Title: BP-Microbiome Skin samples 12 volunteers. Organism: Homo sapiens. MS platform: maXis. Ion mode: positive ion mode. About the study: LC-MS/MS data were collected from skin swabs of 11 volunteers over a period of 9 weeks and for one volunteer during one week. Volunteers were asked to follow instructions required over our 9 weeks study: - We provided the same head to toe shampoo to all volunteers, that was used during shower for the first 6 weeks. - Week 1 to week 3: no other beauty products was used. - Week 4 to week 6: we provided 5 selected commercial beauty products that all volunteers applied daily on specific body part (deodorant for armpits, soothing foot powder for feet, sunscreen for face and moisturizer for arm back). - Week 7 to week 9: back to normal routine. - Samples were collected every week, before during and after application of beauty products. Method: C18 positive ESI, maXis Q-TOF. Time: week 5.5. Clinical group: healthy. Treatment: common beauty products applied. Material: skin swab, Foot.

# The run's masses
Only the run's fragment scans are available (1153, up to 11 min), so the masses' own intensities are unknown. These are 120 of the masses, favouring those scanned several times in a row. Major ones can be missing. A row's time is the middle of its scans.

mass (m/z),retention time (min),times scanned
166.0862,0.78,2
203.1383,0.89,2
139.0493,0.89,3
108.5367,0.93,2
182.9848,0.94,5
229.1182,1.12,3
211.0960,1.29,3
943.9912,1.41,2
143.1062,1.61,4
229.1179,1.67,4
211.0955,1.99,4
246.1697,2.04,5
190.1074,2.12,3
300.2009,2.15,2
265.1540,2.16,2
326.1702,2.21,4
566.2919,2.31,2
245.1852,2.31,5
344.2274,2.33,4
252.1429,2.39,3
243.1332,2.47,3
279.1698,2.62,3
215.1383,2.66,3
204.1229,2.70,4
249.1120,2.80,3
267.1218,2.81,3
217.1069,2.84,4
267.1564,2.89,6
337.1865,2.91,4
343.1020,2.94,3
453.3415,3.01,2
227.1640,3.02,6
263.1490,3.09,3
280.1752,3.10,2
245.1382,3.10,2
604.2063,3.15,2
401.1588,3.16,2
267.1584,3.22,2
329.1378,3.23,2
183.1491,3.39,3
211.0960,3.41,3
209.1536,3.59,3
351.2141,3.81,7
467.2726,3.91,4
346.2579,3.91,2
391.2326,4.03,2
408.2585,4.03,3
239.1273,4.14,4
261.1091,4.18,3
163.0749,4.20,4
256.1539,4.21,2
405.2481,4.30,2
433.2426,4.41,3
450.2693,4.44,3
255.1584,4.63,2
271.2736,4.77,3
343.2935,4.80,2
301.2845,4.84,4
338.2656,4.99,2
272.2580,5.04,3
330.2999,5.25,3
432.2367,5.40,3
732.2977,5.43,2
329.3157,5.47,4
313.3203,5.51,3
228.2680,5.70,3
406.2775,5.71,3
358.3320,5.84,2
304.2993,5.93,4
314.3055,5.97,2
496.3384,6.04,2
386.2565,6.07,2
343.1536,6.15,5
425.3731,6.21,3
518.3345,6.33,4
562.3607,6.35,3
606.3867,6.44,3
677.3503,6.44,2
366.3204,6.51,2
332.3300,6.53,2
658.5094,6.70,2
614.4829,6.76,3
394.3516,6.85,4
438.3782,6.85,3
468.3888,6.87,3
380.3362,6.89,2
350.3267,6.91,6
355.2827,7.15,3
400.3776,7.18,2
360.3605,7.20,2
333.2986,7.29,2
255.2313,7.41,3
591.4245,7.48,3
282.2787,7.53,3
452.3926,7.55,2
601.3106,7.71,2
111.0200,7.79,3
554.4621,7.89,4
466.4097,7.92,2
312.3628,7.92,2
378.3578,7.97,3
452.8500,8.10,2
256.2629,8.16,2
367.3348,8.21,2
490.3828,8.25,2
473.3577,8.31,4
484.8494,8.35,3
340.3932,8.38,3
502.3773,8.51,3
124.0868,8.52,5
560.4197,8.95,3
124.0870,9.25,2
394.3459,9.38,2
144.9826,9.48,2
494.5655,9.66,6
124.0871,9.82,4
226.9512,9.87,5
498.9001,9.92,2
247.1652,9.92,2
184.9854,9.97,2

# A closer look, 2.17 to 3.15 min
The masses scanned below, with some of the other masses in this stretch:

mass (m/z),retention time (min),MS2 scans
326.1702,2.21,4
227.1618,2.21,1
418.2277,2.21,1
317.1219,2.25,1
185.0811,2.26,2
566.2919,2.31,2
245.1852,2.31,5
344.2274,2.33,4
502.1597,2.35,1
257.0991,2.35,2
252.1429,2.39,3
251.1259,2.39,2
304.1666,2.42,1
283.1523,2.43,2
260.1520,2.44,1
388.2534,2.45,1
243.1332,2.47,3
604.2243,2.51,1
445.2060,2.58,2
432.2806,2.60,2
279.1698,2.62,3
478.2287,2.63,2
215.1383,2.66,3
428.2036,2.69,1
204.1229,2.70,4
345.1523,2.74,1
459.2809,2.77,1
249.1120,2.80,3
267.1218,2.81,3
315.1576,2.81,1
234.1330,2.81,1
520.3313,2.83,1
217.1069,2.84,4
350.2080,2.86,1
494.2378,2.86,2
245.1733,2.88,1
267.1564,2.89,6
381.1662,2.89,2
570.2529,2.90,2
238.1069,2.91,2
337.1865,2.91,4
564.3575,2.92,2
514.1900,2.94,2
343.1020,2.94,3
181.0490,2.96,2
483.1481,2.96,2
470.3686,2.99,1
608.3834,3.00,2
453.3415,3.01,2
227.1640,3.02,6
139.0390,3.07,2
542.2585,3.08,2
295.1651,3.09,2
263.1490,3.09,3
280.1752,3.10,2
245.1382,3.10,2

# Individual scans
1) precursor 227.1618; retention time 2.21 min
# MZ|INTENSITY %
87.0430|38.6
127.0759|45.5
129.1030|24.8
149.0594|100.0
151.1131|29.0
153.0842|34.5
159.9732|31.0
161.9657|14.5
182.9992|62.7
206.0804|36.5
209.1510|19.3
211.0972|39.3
Mass differences fit H2O to 209.1510. Fragments with one fitting formula: 87.0430 C4H7O2+.

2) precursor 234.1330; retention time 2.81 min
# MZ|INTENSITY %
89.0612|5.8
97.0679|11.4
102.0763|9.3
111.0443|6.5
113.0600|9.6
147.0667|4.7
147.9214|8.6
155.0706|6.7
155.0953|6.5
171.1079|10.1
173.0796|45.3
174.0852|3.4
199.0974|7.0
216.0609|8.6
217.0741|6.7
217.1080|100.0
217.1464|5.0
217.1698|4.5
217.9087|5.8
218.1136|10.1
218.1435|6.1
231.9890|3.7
[M+NH4]+ of C10H16O5, probably Lactone G (AA-DEG), O=C1CCCCC(=O)OCCOCCO1. (p = 0.84).
Possible structures for C10H16O5 [M+NH4]+ (probability): 84% Lactone G (AA-DEG), O=C1CCCCC(=O)OCCOCCO1 | 16% something else
Assigned peaks: m/z 111.0443 C6H7O2+ | m/z 113.0600 C6H9O2+ | m/z 155.0706 C8H11O3+ | m/z 173.0796 C8H13O4+ | m/z 199.0974 C10H15O4+ | m/z 217.1080 C10H17O5+

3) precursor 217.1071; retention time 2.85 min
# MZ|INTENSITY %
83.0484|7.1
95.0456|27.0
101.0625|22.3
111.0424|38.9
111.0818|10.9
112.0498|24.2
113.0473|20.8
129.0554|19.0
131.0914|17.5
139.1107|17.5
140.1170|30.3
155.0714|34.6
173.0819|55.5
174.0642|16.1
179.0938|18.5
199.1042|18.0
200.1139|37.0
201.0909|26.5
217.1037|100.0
Comes out with scan 2, and together they fit one molecule, C10H16O5, as [M+NH4]+ there and [M+H]+ here. Going by this scan only: Best ion formula, uncertain: C9H14N4NaO+. (p = 0.63).
Assigned peaks: m/z 83.0484 C5H7O+ | m/z 111.0818 C7H11O+ | m/z 112.0498 C4H6N3O+ | m/z 131.0914 C4H11N4O+ | m/z 140.1170 C7H14N3+ | m/z 174.0642 C7H9N3NaO+ | m/z 179.0938 C8H11N4O+ | m/z 217.1037 C9H14N4NaO+ precursor

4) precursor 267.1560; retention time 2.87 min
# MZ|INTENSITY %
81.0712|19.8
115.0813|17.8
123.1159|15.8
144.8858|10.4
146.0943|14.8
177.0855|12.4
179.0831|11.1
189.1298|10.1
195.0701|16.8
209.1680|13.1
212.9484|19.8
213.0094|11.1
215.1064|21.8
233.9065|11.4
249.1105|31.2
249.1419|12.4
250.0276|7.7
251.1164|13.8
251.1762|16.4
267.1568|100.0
Best ion formula, uncertain: C13H24NaO4+. This ion alone may not settle the call. Much of the strong signal is not assigned to this ion.

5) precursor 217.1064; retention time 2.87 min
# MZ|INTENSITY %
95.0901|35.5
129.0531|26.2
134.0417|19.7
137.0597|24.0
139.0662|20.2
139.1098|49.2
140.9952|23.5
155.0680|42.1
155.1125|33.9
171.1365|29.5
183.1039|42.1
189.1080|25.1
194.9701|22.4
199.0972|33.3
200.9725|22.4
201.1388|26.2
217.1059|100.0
Comes out with scan 2, and together they fit one molecule, C10H16O5, as [M+NH4]+ there and [M+H]+ here. That would make the ion C10H17O5+.

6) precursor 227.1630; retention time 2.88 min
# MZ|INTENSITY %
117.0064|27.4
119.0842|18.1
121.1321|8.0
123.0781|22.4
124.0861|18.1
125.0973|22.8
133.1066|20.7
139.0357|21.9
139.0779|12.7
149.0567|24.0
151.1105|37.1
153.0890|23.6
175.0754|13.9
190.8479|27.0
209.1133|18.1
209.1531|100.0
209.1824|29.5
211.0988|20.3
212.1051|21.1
Best ion formula, uncertain: C13H23O3+. A better scan would help confirm this.

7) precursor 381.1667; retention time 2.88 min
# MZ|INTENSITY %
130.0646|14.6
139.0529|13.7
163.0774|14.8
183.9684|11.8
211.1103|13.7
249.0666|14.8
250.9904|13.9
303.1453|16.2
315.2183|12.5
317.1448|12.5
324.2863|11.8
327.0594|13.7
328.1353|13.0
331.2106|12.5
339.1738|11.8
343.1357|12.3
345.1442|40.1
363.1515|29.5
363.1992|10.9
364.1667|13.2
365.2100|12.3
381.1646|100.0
Best ion formula, uncertain: C18H25N2O7+. This spectrum alone may not be enough to confirm it.

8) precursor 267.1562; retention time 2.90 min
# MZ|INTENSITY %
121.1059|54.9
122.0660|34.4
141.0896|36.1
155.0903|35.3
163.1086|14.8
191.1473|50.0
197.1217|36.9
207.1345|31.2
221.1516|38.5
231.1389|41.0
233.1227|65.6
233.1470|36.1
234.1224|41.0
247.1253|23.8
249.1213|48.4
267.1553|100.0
Best ion formula, uncertain: C13H24NaO4+. This ion alone may not settle the call. Much of the strong signal is not assigned to this ion.

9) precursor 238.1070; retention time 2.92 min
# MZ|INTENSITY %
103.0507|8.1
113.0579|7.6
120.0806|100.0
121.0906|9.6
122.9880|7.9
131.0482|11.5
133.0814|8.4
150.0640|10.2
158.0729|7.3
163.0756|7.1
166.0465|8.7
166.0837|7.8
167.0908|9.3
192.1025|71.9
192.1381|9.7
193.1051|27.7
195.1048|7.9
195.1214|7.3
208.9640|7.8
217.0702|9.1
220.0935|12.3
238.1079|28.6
[M+H]+ of C12H15NO4; a weak lead is N-lactoyl-phenylalanine, CC(O)C(=O)NC(Cc1ccccc1)C(=O)O or something close to it. (p = 0.58). Likely class: Carboxylic acids and derivatives.
Possible structures for C12H15NO4 [M+H]+ (probability): 41% N-lactoyl-phenylalanine, CC(O)C(=O)NC(Cc1ccccc1)C(=O)O | 8% 2-[(2-methoxyacetyl)amino]-3-phenylpropanoic acid, COCC(=O)NC(Cc1ccccc1)C(=O)O | 51% something else
Assigned peaks: m/z 120.0806 C8H10N+ | m/z 131.0482 C9H7O+ | m/z 163.0756 C10H11O2+ | m/z 192.1025 C11H14NO2+ | m/z 238.1079 C12H16NO4+ precursor

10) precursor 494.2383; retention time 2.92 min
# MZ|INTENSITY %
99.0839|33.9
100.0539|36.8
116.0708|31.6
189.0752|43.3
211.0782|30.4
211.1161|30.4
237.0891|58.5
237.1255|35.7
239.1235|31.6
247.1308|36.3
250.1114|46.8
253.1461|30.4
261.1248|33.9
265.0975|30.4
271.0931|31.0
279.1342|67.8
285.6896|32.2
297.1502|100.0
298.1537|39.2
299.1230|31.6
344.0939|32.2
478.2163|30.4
Best ion formula, uncertain: C25H36NO9+. A better scan would help confirm this. (p = 0.79).
Assigned peaks: m/z 189.0752 C8H13O5+ | m/z 211.1161 C8H19O6+ | m/z 237.0891 C16H13O2+ | m/z 237.1255 C17H17O+ | m/z 247.1308 C15H19O3+ | m/z 261.1248 C19H17O+ | m/z 297.1502 C19H21O3+

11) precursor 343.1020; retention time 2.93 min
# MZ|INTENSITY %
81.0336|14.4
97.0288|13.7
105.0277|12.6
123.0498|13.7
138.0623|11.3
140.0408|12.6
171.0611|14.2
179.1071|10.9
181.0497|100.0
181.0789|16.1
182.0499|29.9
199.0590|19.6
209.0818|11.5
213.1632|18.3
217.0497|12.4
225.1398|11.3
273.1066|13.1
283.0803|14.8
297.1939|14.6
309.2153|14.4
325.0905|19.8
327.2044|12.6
Best ion formula, uncertain: C15H19O9+. Much of the strong signal is not assigned to this ion.

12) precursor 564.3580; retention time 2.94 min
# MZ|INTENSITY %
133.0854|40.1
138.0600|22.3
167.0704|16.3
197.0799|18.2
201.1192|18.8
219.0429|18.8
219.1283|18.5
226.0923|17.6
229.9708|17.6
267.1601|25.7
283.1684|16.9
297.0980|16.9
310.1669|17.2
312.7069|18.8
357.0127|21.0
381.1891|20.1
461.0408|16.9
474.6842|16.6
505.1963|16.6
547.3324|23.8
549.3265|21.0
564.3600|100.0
Best ion formula, uncertain: C24H54NO13+. A better scan would help confirm this.

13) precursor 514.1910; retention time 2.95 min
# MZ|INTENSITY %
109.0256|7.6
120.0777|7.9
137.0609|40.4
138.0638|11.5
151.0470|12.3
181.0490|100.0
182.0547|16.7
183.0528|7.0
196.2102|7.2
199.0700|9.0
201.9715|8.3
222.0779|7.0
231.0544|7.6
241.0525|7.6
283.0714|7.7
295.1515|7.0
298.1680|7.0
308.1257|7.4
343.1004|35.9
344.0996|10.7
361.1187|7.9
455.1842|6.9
Best ion formula, uncertain: C23H32NO12+. (p = 0.82).
Assigned peaks: m/z 137.0609 C8H9O2+ | m/z 181.0490 C9H9O4+ | m/z 295.1515 C16H23O5+ | m/z 343.1004 C15H19O9+ | m/z 344.0996 C14H18NO9+

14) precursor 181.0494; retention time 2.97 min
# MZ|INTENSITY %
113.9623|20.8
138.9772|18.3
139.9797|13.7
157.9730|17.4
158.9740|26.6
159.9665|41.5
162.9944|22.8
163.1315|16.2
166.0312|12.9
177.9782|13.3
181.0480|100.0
Best ion formula, uncertain: C9H9O4+. A better scan would help confirm this. Much of the strong signal is not assigned to this ion.

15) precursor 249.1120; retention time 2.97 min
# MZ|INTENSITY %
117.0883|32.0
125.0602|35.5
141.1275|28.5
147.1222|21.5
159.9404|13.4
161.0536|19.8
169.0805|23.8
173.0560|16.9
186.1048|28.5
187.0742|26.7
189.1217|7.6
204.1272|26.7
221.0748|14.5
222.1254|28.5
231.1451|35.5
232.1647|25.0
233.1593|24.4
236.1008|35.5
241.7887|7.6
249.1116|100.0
Best ion formula, uncertain: C14H17O4+. A better scan would help confirm this. Much of the strong signal is not assigned to this ion.

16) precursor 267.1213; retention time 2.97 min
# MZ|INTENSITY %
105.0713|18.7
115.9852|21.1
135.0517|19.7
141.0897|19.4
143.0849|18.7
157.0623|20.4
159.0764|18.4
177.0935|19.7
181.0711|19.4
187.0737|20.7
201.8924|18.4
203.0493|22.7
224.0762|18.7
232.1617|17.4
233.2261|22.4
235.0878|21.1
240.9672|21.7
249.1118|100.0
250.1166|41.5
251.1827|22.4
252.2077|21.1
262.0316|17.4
Best ion formula, uncertain: C14H19O5+. A better scan would help confirm this. Much of the strong signal is not assigned to this ion.

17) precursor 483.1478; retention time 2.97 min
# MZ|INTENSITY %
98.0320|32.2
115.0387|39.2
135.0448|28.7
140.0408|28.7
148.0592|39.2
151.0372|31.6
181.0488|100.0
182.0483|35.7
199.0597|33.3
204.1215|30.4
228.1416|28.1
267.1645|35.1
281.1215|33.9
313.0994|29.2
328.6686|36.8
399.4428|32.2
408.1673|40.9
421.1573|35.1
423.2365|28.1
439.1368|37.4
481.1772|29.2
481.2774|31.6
Composition C22H27O12+; not identified further. A better scan would help confirm this. Much of the strong signal is not assigned to this ion.

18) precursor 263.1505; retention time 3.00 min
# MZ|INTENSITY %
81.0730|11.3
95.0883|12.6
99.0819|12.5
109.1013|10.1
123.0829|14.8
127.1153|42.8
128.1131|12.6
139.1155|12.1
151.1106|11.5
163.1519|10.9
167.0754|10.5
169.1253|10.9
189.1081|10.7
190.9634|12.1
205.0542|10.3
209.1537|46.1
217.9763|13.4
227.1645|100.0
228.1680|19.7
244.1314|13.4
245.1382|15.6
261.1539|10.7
Composition C12H23O6+; not identified further. A better scan would help confirm this. Much of the strong signal is not assigned to this ion.

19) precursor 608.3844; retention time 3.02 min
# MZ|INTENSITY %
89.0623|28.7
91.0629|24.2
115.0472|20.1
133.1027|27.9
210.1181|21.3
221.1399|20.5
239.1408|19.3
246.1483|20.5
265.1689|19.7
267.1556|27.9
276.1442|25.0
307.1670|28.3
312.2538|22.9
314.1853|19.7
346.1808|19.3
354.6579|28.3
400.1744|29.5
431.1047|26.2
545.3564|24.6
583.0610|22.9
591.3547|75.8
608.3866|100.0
Best ion formula, uncertain: C26H58NO14+. A better scan would help confirm this.

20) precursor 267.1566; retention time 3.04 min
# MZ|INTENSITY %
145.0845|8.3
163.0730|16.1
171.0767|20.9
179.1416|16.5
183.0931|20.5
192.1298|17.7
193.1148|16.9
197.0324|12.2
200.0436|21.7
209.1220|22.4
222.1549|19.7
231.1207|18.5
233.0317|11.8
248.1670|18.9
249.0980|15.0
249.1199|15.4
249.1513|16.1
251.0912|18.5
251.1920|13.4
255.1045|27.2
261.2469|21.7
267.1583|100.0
Best ion formula, uncertain: C15H23O4+. A better scan would help confirm this. Much of the strong signal is not assigned to this ion.

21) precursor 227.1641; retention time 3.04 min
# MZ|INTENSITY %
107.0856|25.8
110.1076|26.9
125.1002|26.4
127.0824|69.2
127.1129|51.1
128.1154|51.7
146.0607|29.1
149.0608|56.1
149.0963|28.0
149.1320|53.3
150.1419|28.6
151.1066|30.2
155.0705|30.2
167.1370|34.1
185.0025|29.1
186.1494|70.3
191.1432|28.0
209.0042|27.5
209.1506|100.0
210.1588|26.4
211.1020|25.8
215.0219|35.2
Best ion formula, uncertain: C13H23O3+. Much of the strong signal is not assigned to this ion.

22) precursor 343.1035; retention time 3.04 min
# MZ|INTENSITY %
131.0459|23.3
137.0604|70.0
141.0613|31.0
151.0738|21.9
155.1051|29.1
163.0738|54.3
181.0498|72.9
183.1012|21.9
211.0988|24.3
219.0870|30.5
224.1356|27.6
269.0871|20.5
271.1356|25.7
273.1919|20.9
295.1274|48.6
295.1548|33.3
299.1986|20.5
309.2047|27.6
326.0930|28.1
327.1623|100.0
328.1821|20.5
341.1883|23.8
Best ion formula, uncertain: C15H19O9+. May be an in-source fragment. Much of the strong signal is not assigned to this ion.

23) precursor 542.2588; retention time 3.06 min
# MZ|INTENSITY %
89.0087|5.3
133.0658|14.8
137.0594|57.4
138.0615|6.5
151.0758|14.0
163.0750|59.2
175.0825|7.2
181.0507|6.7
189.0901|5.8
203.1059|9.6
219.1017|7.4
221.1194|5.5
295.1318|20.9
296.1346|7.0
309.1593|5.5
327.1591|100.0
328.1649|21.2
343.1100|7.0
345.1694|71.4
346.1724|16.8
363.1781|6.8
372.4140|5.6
Composition C26H40NO11+; not identified further. (p = 0.99). Likely class: Lignan glycosides.
Assigned peaks: m/z 133.0658 C9H9O+ | m/z 137.0594 C8H9O2+ | m/z 151.0758 C9H11O2+ | m/z 163.0750 C10H11O2+ | m/z 181.0507 C9H9O4+ | m/z 189.0901 C12H13O2+ | m/z 203.1059 C13H15O2+ | m/z 219.1017 C13H15O3+ | m/z 295.1318 C19H19O3+ | m/z 345.1694 C20H25O5+ | m/z 363.1781 C20H27O6+

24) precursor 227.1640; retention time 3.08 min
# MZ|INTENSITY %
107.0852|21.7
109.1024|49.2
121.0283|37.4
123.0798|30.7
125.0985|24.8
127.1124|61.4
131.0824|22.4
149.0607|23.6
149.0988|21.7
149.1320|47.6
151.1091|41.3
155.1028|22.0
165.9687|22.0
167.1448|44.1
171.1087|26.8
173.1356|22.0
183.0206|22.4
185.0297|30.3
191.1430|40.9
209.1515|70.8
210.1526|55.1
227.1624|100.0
Composition C13H23O3+; not identified further.

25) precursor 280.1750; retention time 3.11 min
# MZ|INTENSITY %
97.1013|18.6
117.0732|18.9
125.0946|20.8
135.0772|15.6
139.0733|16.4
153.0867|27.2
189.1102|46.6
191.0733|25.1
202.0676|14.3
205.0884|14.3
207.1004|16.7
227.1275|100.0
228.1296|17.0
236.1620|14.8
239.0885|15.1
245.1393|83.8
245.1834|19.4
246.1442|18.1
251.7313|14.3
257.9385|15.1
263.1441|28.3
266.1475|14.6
Likely the lipid MG 9:1;O2 (C12H22O6, [M+NH4]+). Much of the strong signal is not assigned to this ion.

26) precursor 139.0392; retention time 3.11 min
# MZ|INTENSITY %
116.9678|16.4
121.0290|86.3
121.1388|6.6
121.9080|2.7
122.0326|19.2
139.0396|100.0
Tentatively Salicylic acid, O=C(O)c1ccccc1O (C7H6O3, [M+H]+). A better scan would help confirm this. (p = 0.64).
Possible structures for C7H6O3 [M+H]+ (probability): 64% Salicylic acid, O=C(O)c1ccccc1O | 6% 4-oxocyclohexa-2,5-diene-1-carboxylic acid, O=C1C=CC(C(=O)O)C=C1 | 30% something else
Assigned peaks: m/z 121.0290 C7H5O2+ | m/z 139.0396 C7H7O3+ precursor

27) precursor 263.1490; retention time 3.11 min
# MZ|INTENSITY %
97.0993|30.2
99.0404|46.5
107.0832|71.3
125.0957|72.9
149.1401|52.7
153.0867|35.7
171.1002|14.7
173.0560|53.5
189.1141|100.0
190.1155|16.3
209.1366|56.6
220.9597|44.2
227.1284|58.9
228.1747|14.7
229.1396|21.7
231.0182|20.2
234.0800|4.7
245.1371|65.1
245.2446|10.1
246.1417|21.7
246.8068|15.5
Appears at about the same time as scan 25, and the two masses fit one molecule, C12H22O6, as [M+NH4]+ there and [M+H]+ here. That would make the ion C12H23O6+.

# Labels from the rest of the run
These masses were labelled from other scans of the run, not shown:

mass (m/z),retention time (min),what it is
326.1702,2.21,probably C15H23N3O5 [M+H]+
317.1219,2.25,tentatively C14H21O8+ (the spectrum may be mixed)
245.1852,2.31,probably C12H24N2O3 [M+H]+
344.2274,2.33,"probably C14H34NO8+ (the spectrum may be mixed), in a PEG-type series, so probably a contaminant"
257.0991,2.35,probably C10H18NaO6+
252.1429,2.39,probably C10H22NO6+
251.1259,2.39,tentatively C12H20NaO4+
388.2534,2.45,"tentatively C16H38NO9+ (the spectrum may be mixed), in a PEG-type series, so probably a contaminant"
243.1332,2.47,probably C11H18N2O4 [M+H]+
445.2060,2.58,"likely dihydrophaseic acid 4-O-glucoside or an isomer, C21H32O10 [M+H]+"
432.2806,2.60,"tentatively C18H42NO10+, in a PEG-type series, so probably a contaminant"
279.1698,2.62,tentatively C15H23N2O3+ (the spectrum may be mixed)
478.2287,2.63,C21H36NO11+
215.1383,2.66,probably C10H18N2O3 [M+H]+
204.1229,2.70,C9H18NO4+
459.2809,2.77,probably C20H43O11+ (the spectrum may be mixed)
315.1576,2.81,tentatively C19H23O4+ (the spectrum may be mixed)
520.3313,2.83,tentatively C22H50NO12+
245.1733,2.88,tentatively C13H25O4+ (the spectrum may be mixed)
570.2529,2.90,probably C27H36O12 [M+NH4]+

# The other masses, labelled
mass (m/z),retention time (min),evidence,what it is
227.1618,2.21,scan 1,unlabelled
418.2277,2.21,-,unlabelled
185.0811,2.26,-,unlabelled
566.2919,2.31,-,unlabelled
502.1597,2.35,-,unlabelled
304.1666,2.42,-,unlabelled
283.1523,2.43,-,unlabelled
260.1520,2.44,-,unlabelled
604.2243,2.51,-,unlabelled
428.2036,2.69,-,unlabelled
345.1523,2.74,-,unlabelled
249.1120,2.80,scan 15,tentatively C14H17O4+ (the spectrum may be mixed)
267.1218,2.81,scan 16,tentatively C14H19O5+ (the spectrum may be mixed)
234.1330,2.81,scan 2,"likely Lactone G (AA-DEG), C10H16O5 [M+NH4]+, usually a lab contaminant"
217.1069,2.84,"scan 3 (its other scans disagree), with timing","tentatively C9H14N4NaO+, though it may just be [M+H]+ of the molecule that gives 234.1330 (likely Lactone G (AA-DEG)), usually a lab contaminant"
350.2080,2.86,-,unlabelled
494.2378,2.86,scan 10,tentatively C25H36NO9+
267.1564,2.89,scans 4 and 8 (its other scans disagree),tentatively C13H24NaO4+ (the spectrum may be mixed)
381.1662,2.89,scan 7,tentatively C18H25N2O7+
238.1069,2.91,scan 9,"tentatively N-lactoyl-phenylalanine or an isomer, C12H15NO4 [M+H]+"
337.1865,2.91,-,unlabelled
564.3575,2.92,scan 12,tentatively C24H54NO13+
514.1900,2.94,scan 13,tentatively C23H32NO12+
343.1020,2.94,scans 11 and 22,tentatively C15H19O9+ (the spectrum may be mixed)
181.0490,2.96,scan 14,tentatively C9H9O4+ (the spectrum may be mixed)
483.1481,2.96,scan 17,probably C22H27O12+ (the spectrum may be mixed)
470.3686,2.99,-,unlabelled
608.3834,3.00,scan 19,tentatively C26H58NO14+
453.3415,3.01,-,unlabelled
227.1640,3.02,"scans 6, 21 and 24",tentatively C13H23O3+
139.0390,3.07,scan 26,"tentatively Salicylic acid, C7H6O3 [M+H]+"
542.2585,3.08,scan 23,C26H40NO11+
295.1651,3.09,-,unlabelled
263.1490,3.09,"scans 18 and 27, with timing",probably [M+H]+ of the molecule that gives 280.1752 (likely MG 9:1;O2)
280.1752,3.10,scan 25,"likely MG 9:1;O2, C12H22O6 [M+NH4]+ (the spectrum may be mixed)"
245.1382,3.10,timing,probably [M+H-H2O]+ of the molecule that gives 280.1752 (likely MG 9:1;O2)

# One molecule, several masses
- At 3.10 min, 3 masses probably come from one molecule, likely MG 9:1;O2 (C12H22O6): 280.1752 [M+NH4]+, 263.1490 [M+H]+ and 245.1382 [M+H-H2O]+.